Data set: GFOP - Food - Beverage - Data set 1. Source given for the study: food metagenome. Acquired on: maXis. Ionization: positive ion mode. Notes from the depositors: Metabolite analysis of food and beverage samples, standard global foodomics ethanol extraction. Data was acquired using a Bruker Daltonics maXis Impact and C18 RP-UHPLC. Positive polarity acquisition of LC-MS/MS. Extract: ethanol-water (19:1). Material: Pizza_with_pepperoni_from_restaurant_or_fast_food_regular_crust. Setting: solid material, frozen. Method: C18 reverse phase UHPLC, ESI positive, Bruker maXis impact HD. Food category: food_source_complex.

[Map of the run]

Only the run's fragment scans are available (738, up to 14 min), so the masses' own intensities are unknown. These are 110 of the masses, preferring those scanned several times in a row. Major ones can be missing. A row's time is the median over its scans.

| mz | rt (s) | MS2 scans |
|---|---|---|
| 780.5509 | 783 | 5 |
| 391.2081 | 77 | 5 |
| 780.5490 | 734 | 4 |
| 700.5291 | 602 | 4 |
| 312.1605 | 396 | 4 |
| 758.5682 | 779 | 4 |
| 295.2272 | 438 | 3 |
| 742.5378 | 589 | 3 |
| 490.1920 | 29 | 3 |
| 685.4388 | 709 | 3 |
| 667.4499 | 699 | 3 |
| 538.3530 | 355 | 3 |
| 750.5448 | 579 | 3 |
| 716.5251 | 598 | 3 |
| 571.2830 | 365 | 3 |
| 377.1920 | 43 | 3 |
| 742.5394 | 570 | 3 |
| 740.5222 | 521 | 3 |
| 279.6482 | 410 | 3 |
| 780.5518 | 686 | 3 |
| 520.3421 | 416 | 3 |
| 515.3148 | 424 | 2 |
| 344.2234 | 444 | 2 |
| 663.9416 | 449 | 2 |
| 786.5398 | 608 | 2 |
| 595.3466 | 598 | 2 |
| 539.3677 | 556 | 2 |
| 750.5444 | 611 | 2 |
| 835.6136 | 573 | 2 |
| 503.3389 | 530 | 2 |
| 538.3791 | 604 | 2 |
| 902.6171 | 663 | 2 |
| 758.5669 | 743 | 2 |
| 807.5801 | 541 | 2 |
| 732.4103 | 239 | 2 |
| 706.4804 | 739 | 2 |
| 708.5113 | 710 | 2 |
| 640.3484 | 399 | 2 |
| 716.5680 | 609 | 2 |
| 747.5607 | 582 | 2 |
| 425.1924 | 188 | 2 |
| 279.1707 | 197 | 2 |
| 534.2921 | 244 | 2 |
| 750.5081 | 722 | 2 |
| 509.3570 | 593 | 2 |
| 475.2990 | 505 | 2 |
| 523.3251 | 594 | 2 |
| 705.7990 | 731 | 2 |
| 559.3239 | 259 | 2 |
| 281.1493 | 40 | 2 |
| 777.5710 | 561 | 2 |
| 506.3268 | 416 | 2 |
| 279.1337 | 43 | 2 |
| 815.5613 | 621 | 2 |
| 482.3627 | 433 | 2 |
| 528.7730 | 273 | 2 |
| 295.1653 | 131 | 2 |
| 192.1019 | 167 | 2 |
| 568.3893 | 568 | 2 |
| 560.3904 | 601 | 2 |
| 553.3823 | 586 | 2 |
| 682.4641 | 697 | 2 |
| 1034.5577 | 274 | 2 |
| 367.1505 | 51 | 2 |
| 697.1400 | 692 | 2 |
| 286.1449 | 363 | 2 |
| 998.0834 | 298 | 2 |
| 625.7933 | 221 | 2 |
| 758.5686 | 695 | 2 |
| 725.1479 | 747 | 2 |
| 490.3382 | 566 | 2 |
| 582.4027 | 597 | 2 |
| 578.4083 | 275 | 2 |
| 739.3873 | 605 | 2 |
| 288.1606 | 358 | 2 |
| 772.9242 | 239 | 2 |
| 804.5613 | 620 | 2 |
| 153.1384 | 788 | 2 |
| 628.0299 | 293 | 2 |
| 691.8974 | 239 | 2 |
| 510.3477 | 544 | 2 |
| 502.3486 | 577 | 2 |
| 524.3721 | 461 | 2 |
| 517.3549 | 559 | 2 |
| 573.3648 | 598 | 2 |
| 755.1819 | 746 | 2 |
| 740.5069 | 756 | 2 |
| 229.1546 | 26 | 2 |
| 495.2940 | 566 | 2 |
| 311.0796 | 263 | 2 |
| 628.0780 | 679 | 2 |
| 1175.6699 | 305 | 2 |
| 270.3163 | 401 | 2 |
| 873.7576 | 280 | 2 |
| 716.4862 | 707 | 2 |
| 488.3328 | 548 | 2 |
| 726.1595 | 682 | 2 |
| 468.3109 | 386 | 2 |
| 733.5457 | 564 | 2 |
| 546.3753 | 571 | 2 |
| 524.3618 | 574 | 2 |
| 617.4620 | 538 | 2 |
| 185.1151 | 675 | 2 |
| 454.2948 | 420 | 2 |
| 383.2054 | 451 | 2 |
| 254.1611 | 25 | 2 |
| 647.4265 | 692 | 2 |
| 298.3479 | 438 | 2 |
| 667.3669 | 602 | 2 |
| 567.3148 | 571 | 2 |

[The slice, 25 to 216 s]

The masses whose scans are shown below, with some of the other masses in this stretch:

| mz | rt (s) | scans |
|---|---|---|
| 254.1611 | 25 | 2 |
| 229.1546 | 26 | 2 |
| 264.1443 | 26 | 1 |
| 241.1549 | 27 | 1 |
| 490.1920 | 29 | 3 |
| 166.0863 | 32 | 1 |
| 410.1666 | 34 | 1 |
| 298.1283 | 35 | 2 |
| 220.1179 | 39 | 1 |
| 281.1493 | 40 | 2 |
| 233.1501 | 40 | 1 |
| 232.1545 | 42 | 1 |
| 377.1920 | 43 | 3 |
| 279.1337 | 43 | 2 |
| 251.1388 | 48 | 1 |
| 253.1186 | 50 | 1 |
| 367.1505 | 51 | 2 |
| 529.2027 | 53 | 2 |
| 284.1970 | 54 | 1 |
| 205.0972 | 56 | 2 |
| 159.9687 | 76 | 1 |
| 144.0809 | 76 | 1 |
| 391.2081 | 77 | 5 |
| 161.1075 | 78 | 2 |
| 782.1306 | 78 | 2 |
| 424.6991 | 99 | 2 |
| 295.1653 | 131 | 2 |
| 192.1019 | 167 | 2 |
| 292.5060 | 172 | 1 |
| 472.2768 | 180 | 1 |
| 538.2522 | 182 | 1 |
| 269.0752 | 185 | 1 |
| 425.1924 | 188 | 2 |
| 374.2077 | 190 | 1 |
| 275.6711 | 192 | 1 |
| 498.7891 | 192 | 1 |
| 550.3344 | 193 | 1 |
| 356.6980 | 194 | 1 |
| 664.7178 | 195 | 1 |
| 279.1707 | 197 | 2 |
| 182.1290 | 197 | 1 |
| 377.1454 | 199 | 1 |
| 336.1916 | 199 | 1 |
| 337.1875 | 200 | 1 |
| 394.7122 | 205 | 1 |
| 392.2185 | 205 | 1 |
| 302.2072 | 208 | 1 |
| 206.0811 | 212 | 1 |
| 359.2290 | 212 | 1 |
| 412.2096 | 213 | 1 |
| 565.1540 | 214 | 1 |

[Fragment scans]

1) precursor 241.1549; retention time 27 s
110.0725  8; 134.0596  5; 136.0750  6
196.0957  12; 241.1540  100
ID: The ion is C12H21N2O3+. This scan alone may not settle the call.
Peak assignments: 136.0750: C8H10NO+ | 196.0957: C10H14NO3+ (C2H7N lost) | 241.1540: C12H21N2O3+ (precursor)

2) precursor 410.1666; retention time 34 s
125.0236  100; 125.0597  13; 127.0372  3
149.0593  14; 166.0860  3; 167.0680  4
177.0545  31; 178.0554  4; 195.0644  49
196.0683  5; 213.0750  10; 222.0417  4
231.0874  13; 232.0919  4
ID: Best ion formula, uncertain: C16H28NO11+.
Peak assignments: 125.0236: C6H5O3+ | 125.0597: C7H9O2+ | 149.0593: C9H9O2+ | 177.0545: C10H9O3+ | 195.0644: C10H11O4+ | 213.0750: C10H13O5+ | 231.0874: C10H15O6+
Ranked candidates for C16H24O11 [M+NH4]+: Shanzhiside, CC1(O)CC(O)C2C(C(=O)O)=COC(OC3OC(CO)C(O)C(O)C3O)C21 (13%) | CC1C(O)C2OC(=O)C3C(OC4OC(CO)C(O)C(O)C4O)OCC1(O)C23 (7%) | Caryoptosidic acid, CC1(O)C(O)CC2C(C(=O)O)=COC(OC3OC(CO)C(O)C(O)C3O)C21 (4%) | none of these (76%)

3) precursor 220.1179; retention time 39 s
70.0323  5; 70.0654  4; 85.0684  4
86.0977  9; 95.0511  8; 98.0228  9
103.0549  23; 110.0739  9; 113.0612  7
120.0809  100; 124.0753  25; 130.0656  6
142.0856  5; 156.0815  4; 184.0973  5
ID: [M+H]+ of C9H17NO5, probably pantothenic acid, CC(C)(CO)C(O)C(=O)NCCC(=O)O.
Peak assignments: 70.0654: C4H8N+ | 86.0977: C5H12N+ | 95.0511: C6H7O+ | 98.0228: C4H4NO2+ | 103.0549: C8H7+ | 113.0612: C6H9O2+ | 120.0809: C8H10N+ | 124.0753: C7H10NO+ | 130.0656: C9H8N+ | 142.0856: C7H12NO2+ (C2H6O3 lost) | 184.0973: C9H14NO3+ (2 H2O lost)
Ranked candidates for C9H17NO5 [M+H]+: pantothenic acid, CC(C)(CO)C(O)C(=O)NCCC(=O)O (88%) | none of these (12%)

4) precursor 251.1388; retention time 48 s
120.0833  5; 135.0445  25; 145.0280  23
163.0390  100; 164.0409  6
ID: [M+H]+ of C13H18N2O3, probably Caffeoyl putrescin, NCCCCNC(=O)C=Cc1ccc(O)c(O)c1. Likely class: Cinnamic acids and derivatives.
Peak assignments: 135.0445: C8H7O2+ (piece *C=Cc1ccc(O)c(O)c1) | 163.0390: C9H7O3+ caffeoyl acylium
Ranked candidates for C13H18N2O3 [M+H]+: Caffeoyl putrescin, NCCCCNC(=O)C=Cc1ccc(O)c(O)c1 (87%) | none of these (13%)

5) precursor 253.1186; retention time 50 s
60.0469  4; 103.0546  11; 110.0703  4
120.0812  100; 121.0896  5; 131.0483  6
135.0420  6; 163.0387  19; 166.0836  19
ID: Likely Ser-phe, NC(CO)C(=O)NC(Cc1ccccc1)C(=O)O or a close isomer (C12H16N2O4, [M+H]+). Likely class: Carboxylic acids and derivatives.
Peak assignments: 103.0546: C8H7+ | 120.0812: C8H10N+ | 131.0483: C9H7O+ | 135.0420: C3H7N2O4+ | 163.0387: C9H7O3+ (C3H10N2O lost)
Ranked candidates for C12H16N2O4 [M+H]+: Ser-phe, NC(CO)C(=O)NC(Cc1ccccc1)C(=O)O (43%) | none of these (57%)

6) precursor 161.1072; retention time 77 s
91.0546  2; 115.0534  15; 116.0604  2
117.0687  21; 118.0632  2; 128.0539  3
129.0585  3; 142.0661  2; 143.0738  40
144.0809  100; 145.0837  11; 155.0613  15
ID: [M+H]+ of C10H12N2, probably Tryptamine, NCCc1c[nH]c2ccccc12. Likely class: Indoles and derivatives.
Peak assignments: 115.0534: C9H7+ (CH6N2 lost) | 144.0809: C10H10N+ (NH3 lost)
Ranked candidates for C10H12N2 [M+H]+: Tryptamine, NCCc1c[nH]c2ccccc12 (83%) | none of these (17%)

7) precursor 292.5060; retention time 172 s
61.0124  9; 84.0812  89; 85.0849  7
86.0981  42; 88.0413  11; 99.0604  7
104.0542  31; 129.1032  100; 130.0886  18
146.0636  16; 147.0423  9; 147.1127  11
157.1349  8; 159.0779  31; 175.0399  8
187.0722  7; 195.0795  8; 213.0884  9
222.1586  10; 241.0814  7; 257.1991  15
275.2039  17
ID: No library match. No formula scored well. Small ions: 88.0413 C3H6NO2+, 86.0981 C5H12N+, 84.0812 C5H10N+. Commonly read as 86.0981 (leucine or isoleucine immonium), 84.0812 (lysine or pipecolate immonium), though other structures fit.

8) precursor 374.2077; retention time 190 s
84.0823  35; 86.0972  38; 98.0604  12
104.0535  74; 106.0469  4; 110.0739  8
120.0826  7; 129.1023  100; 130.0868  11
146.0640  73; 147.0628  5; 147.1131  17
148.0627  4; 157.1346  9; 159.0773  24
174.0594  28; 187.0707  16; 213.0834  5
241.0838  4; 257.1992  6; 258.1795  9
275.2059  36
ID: Best ion formula, uncertain: C20H28N3O4+. Another ion of the same compound would help confirm this.
Peak assignments: 84.0823: C5H10N+ | 86.0972: C5H12N+ | 98.0604: C5H8NO+ | 120.0826: C8H10N+ | 129.1023: C6H13N2O+ | 130.0868: C6H12NO2+ | 147.1131: C6H15N2O2+ | 148.0627: C5H10NO4+ | 157.1346: C8H17N2O+ | 159.0773: C6H11N2O3+ | 187.0707: C7H11N2O4+

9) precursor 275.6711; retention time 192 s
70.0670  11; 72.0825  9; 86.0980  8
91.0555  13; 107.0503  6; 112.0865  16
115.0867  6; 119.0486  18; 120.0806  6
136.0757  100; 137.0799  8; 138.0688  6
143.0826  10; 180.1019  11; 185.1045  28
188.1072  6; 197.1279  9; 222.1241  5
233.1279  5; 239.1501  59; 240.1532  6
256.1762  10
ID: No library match. No formula scored well. Small ions: 72.0825 C4H10N+, 70.0670 C4H8N+.

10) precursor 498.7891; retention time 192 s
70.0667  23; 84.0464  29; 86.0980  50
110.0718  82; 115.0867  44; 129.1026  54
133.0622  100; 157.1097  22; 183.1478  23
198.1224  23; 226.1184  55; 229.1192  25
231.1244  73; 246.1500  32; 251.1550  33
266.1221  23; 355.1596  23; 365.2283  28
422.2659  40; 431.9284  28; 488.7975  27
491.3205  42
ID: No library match. No formula scored well. Small ions: 115.0867 C5H11N2O+, 86.0980 C5H12N+, 84.0464 C4H6NO+, 70.0667 C4H8N+. Commonly read as 86.0980 (leucine or isoleucine immonium), 84.0464 (glutamate or glutamine fragment), 70.0667 (proline immonium), though other structures fit.

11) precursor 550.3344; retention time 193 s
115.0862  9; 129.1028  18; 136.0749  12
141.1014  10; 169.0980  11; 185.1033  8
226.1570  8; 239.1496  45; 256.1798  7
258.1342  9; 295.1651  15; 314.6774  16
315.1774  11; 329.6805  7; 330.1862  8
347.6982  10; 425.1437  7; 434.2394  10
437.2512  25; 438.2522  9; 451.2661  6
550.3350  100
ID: Ion C26H44N7O6+, likely [M+H]+ of C26H43N7O6; structure open. This scan alone may not settle the call.
Peak assignments: 115.0862: C5H11N2O+ | 129.1028: C6H13N2O+ | 169.0980: C8H13N2O2+ | 185.1033: C7H13N4O2+ | 226.1570: C11H20N3O2+ | 434.2394: C21H32N5O5+ | 437.2512: C20H33N6O5+ | 451.2661: C21H35N6O5+ (C5H9NO lost) | 550.3350: C26H44N7O6+ (precursor)
Ranked candidates for C26H43N7O6 [M+H]+: CC(C)CC(NC(=O)C(Cc1ccc(O)cc1)NC(=O)C(CCCN=C(N)N)NC(=O)C(N)C(C)C)C(=O)O (23%) | CCC(C)C(NC(=O)C(Cc1ccc(O)cc1)NC(=O)C(CCCNC(=N)N)NC(=O)C(N)C(C)C)C(=O)O (in silico) (8%) | none of these (69%)

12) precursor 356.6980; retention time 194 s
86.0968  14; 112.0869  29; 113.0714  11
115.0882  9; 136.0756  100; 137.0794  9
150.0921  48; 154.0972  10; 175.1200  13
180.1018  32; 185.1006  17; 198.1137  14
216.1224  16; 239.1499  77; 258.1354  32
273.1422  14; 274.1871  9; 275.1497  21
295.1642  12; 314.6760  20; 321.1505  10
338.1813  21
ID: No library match. No formula scored well. Small ions: 115.0882 C5H11N2O+, 86.0968 C5H12N+.

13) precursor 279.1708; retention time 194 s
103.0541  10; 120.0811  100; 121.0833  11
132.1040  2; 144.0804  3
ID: Tentatively 2-[[(2S)-2-amino-3-phenylpropanoyl]amino]hexanoic acid, CCCCC(NC(=O)C(N)Cc1ccccc1)C(=O)O or a related isomer (C15H22N2O3, [M+H]+). Likely class: Carboxylic acids and derivatives.
Peak assignments: 103.0541: C8H7+ | 120.0811: C8H10N+

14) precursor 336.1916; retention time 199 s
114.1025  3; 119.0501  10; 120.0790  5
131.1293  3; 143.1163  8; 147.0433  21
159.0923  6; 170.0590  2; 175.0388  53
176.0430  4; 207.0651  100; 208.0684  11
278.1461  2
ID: Ion C17H26N3O4+, likely [M+H]+ of C17H25N3O4; structure open. Likely class: Cinnamic acids and derivatives.
Peak assignments: 119.0501: C8H7O+ | 159.0923: C10H11N2+ | 175.0388: C10H7O3+ | 207.0651: C11H11O4+
Ranked candidates for C17H25N3O4 [M+H]+: COc1cc(C=CC(=O)N2CCN(CCN)CC2)cc(OC)c1O (15%) | COc1cc(C=CC(=O)NCCCCN=C(C)N)cc(OC)c1O (in silico) (5%) | none of these (80%)

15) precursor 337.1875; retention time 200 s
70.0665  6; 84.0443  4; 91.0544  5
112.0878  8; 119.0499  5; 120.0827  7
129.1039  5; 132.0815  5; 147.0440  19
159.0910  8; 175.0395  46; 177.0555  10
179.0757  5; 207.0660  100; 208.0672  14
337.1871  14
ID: Tentatively Sinapoylagmatine, COc1cc(C=CC(=O)NCCCCN=C(N)N)cc(OC)c1O (C16H24N4O4, [M+H]+). Likely class: Cinnamic acids and derivatives.
Peak assignments: 70.0665: C4H8N+ | 84.0443: C4H6NO+ | 91.0544: C7H7+ | 112.0878: C5H10N3+ | 119.0499: C8H7O+ | 120.0827: C8H10N+ | 129.1039: C6H13N2O+ | 132.0815: C9H10N+ | 147.0440: C9H7O2+ | 159.0910: C10H11N2+ | 175.0395: C10H7O3+ | 177.0555: C10H9O3+ | 207.0660: C11H11O4+ | 337.1871: C16H25N4O4+ (precursor)
Ranked candidates for C16H24N4O4 [M+H]+: Sinapoylagmatine, COc1cc(C=CC(=O)NCCCCN=C(N)N)cc(OC)c1O (64%) | none of these (36%)

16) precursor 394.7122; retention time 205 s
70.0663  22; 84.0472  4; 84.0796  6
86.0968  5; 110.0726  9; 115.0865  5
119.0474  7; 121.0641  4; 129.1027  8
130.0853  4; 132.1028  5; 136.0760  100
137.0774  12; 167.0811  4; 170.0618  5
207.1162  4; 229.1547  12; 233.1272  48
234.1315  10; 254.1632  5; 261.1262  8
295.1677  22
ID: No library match. No formula scored well. Small ions: 115.0865 C5H11N2O+, 84.0796 C5H10N+, 70.0663 C4H8N+. Commonly read as 70.0663 (proline immonium), though other structures fit.

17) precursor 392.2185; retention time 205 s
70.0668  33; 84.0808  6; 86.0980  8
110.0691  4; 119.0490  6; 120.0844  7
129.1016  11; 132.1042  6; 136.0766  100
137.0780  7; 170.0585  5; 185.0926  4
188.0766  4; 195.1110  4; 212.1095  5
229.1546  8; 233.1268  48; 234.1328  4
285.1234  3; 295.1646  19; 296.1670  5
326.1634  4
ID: Ion C20H30N3O5+, likely [M+H]+ of C20H29N3O5; structure open.
Peak assignments: 70.0668: C4H8N+ | 84.0808: C5H10N+ | 86.0980: C5H12N+ | 119.0490: C8H7O+ | 129.1016: C6H13N2O+ | 136.0766: C8H10NO+ | 212.1095: C14H14NO+ | 229.1546: C11H21N2O3+ | 295.1646: C15H23N2O4+ (C5H7NO lost)
Ranked candidates for C20H29N3O5 [M+H]+: Pro-Tyr-Leu, CC(C)CC(NC(=O)C(Cc1ccc(O)cc1)NC(=O)C1CCCN1)C(=O)O (22%) | Pro-Tyr-Ile, CCC(C)C(NC(=O)C(Cc1ccc(O)cc1)NC(=O)C1CCCN1)C(=O)O (16%) | none of these (62%)

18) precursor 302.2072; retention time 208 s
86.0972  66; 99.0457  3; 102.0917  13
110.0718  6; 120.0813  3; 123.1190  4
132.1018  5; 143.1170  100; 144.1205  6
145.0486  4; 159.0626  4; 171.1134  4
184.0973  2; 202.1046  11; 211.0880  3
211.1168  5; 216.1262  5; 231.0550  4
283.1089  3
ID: Ion C14H28N3O4+, likely [M+H]+ of C14H27N3O4; structure open.
Peak assignments: 86.0972: C5H12N+ | 102.0917: C5H12NO+ | 110.0718: C5H8N3+ | 132.1018: C6H14NO2+ | 143.1170: C7H15N2O+
Ranked candidates for C14H27N3O4 [M+H]+: Gly-Ile-Ile, CCC(C)C(NC(=O)C(NC(=O)CN)C(C)CC)C(=O)O (17%) | Gly-Leu-Ile, CCC(C)C(NC(=O)C(CC(C)C)NC(=O)CN)C(=O)O (5%) | Gly-Ile-Leu, CCC(C)C(NC(=O)CN)C(=O)NC(CC(C)C)C(=O)O (4%) | none of these (74%)

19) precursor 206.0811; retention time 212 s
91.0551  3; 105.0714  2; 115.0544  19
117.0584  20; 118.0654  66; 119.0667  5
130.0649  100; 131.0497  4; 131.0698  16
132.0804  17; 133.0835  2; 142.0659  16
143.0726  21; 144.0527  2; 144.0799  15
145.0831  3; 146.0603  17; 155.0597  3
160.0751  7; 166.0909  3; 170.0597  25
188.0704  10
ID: Level 2: Indolelactic acid | C11H11NO3 | [M+H]+ | O=C(O)C(O)Cc1c[nH]c2ccccc12. Belongs to Indoles and derivatives.
Peak assignments: 91.0551: C7H7+ | 105.0714: C8H9+ | 115.0544: C9H7+ (C2H5NO3 lost) | 118.0654: C8H8N+ (piece *c1c[nH]c2ccccc12) | 130.0649: C9H8N+ indolylmethyl (quinolinium) | 132.0804: C9H10N+ (piece *Cc1c[nH]c2ccccc12) | 142.0659: C10H8N+ (CH2O2 + H2O lost) | 144.0799: C10H10N+ (CH2O3 lost) | 146.0603: C9H8NO+ (C2H4O2 lost) | 160.0751: C10H10NO+ (CH2O2 lost) | 170.0597: C11H8NO+ (2 H2O lost) | 188.0704: C11H10NO2+ (H2O lost)

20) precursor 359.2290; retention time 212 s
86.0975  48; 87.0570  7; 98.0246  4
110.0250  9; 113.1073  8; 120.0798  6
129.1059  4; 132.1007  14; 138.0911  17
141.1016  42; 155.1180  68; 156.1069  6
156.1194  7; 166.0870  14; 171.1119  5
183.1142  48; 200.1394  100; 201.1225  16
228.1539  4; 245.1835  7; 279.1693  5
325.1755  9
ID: Ion C16H31N4O5+, likely [M+H]+ of C16H30N4O5; structure open.
Peak assignments: 86.0975: C5H12N+ | 87.0570: C3H7N2O+ | 98.0246: C4H4NO2+ | 110.0250: C5H4NO2+ | 113.1073: C6H13N2+ | 120.0798: C8H10N+ | 138.0911: C8H12NO+ | 141.1016: C7H13N2O+ | 155.1180: C8H15N2O+ | 166.0870: C9H12NO2+ | 171.1119: C8H15N2O2+ | 183.1142: C9H15N2O2+ | 200.1394: C9H18N3O2+ | 201.1225: C9H17N2O3+

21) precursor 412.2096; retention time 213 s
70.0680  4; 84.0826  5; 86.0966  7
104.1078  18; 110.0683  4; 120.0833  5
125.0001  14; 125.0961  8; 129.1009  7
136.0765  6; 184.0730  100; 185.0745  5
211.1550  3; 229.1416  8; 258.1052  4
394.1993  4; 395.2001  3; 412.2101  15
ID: A weak lead: LPC 9:1;O, C17H34NO8P, [M+H]+.
Peak assignments: 84.0826: C5H10N+ | 86.0966: C5H12N+ | 104.1078: C5H14NO+ | 125.0001: C2H6O4P+ | 125.0961: C8H13O+ | 136.0765: C8H10NO+ | 184.0730: C5H15NO4P+ | 394.1993: C17H33NO7P+ (H2O lost) | 412.2101: C17H35NO8P+ (precursor)

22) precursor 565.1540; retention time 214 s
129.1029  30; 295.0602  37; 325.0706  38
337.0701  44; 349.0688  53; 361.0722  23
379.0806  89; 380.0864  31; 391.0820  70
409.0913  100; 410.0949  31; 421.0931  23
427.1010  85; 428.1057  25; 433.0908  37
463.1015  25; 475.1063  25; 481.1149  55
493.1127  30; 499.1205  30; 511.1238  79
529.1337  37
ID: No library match. No formula scored well. Neutral losses: 2 H2O to 529.1337, 3 H2O to 511.1238.

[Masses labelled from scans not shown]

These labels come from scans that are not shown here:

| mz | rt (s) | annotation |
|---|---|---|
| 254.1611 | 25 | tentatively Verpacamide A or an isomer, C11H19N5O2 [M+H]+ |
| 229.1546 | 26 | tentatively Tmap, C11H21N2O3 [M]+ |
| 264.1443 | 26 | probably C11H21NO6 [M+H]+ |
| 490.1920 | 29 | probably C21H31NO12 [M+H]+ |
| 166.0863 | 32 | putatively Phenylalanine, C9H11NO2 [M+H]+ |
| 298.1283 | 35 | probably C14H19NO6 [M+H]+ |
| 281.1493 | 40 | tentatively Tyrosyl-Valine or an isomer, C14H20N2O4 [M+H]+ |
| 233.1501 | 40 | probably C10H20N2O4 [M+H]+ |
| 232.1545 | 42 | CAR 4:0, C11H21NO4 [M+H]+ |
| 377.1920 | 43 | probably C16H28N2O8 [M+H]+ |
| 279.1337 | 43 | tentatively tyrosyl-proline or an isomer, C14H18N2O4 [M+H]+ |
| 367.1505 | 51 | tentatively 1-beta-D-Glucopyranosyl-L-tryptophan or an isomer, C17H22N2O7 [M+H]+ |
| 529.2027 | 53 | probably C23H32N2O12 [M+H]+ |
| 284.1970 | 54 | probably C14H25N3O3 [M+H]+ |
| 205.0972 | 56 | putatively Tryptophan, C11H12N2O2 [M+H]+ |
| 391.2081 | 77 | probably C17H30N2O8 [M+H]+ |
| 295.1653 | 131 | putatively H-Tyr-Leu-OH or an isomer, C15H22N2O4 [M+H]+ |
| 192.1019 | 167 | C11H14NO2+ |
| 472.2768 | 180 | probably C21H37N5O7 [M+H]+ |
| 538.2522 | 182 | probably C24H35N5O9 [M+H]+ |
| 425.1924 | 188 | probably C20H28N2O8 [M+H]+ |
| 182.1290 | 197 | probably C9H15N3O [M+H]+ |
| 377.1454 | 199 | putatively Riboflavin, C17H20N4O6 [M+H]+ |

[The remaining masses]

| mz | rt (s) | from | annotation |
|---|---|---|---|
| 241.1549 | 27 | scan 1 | probably C12H21N2O3+ |
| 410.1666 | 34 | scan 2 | tentatively C16H28NO11+ |
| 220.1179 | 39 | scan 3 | likely pantothenic acid, C9H17NO5 [M+H]+ |
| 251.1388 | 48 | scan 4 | likely Caffeoyl putrescin, C13H18N2O3 [M+H]+ |
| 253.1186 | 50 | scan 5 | likely Ser-phe or an isomer, C12H16N2O4 [M+H]+ |
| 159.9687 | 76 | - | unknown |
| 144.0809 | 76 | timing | probably [M+H-NH3]+ of the molecule that gives 161.1075 (likely Tryptamine) |
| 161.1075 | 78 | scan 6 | likely Tryptamine, C10H12N2 [M+H]+ |
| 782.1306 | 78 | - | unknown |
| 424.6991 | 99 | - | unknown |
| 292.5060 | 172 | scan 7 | unknown |
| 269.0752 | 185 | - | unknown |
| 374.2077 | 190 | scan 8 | tentatively C20H28N3O4+ |
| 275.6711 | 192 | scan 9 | unknown |
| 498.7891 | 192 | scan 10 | unknown |
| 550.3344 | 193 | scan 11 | probably C26H43N7O6 [M+H]+ |
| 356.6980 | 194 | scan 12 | unknown |
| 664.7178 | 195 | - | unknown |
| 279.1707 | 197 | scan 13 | tentatively 2-[[(2S)-2-amino-3-phenylpropanoyl]amino]hexanoic acid or an isomer, C15H22N2O3 [M+H]+ |
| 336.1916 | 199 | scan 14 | probably C17H25N3O4 [M+H]+ |
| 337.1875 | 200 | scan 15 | tentatively Sinapoylagmatine, C16H24N4O4 [M+H]+ |
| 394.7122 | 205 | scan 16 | unknown |
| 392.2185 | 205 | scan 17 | probably C20H29N3O5 [M+H]+ |
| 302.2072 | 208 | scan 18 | probably C14H27N3O4 [M+H]+ |
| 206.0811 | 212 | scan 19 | putatively Indolelactic acid, C11H11NO3 [M+H]+ |
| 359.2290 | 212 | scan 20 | probably C16H30N4O5 [M+H]+ |
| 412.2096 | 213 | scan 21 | tentatively LPC 9:1;O, C17H34NO8P [M+H]+ |
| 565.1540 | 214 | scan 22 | unknown |

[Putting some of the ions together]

- At 78 s, 2 masses probably come from one molecule, likely Tryptamine (C10H12N2): 161.1075 [M+H]+ and 144.0809 [M+H-NH3]+.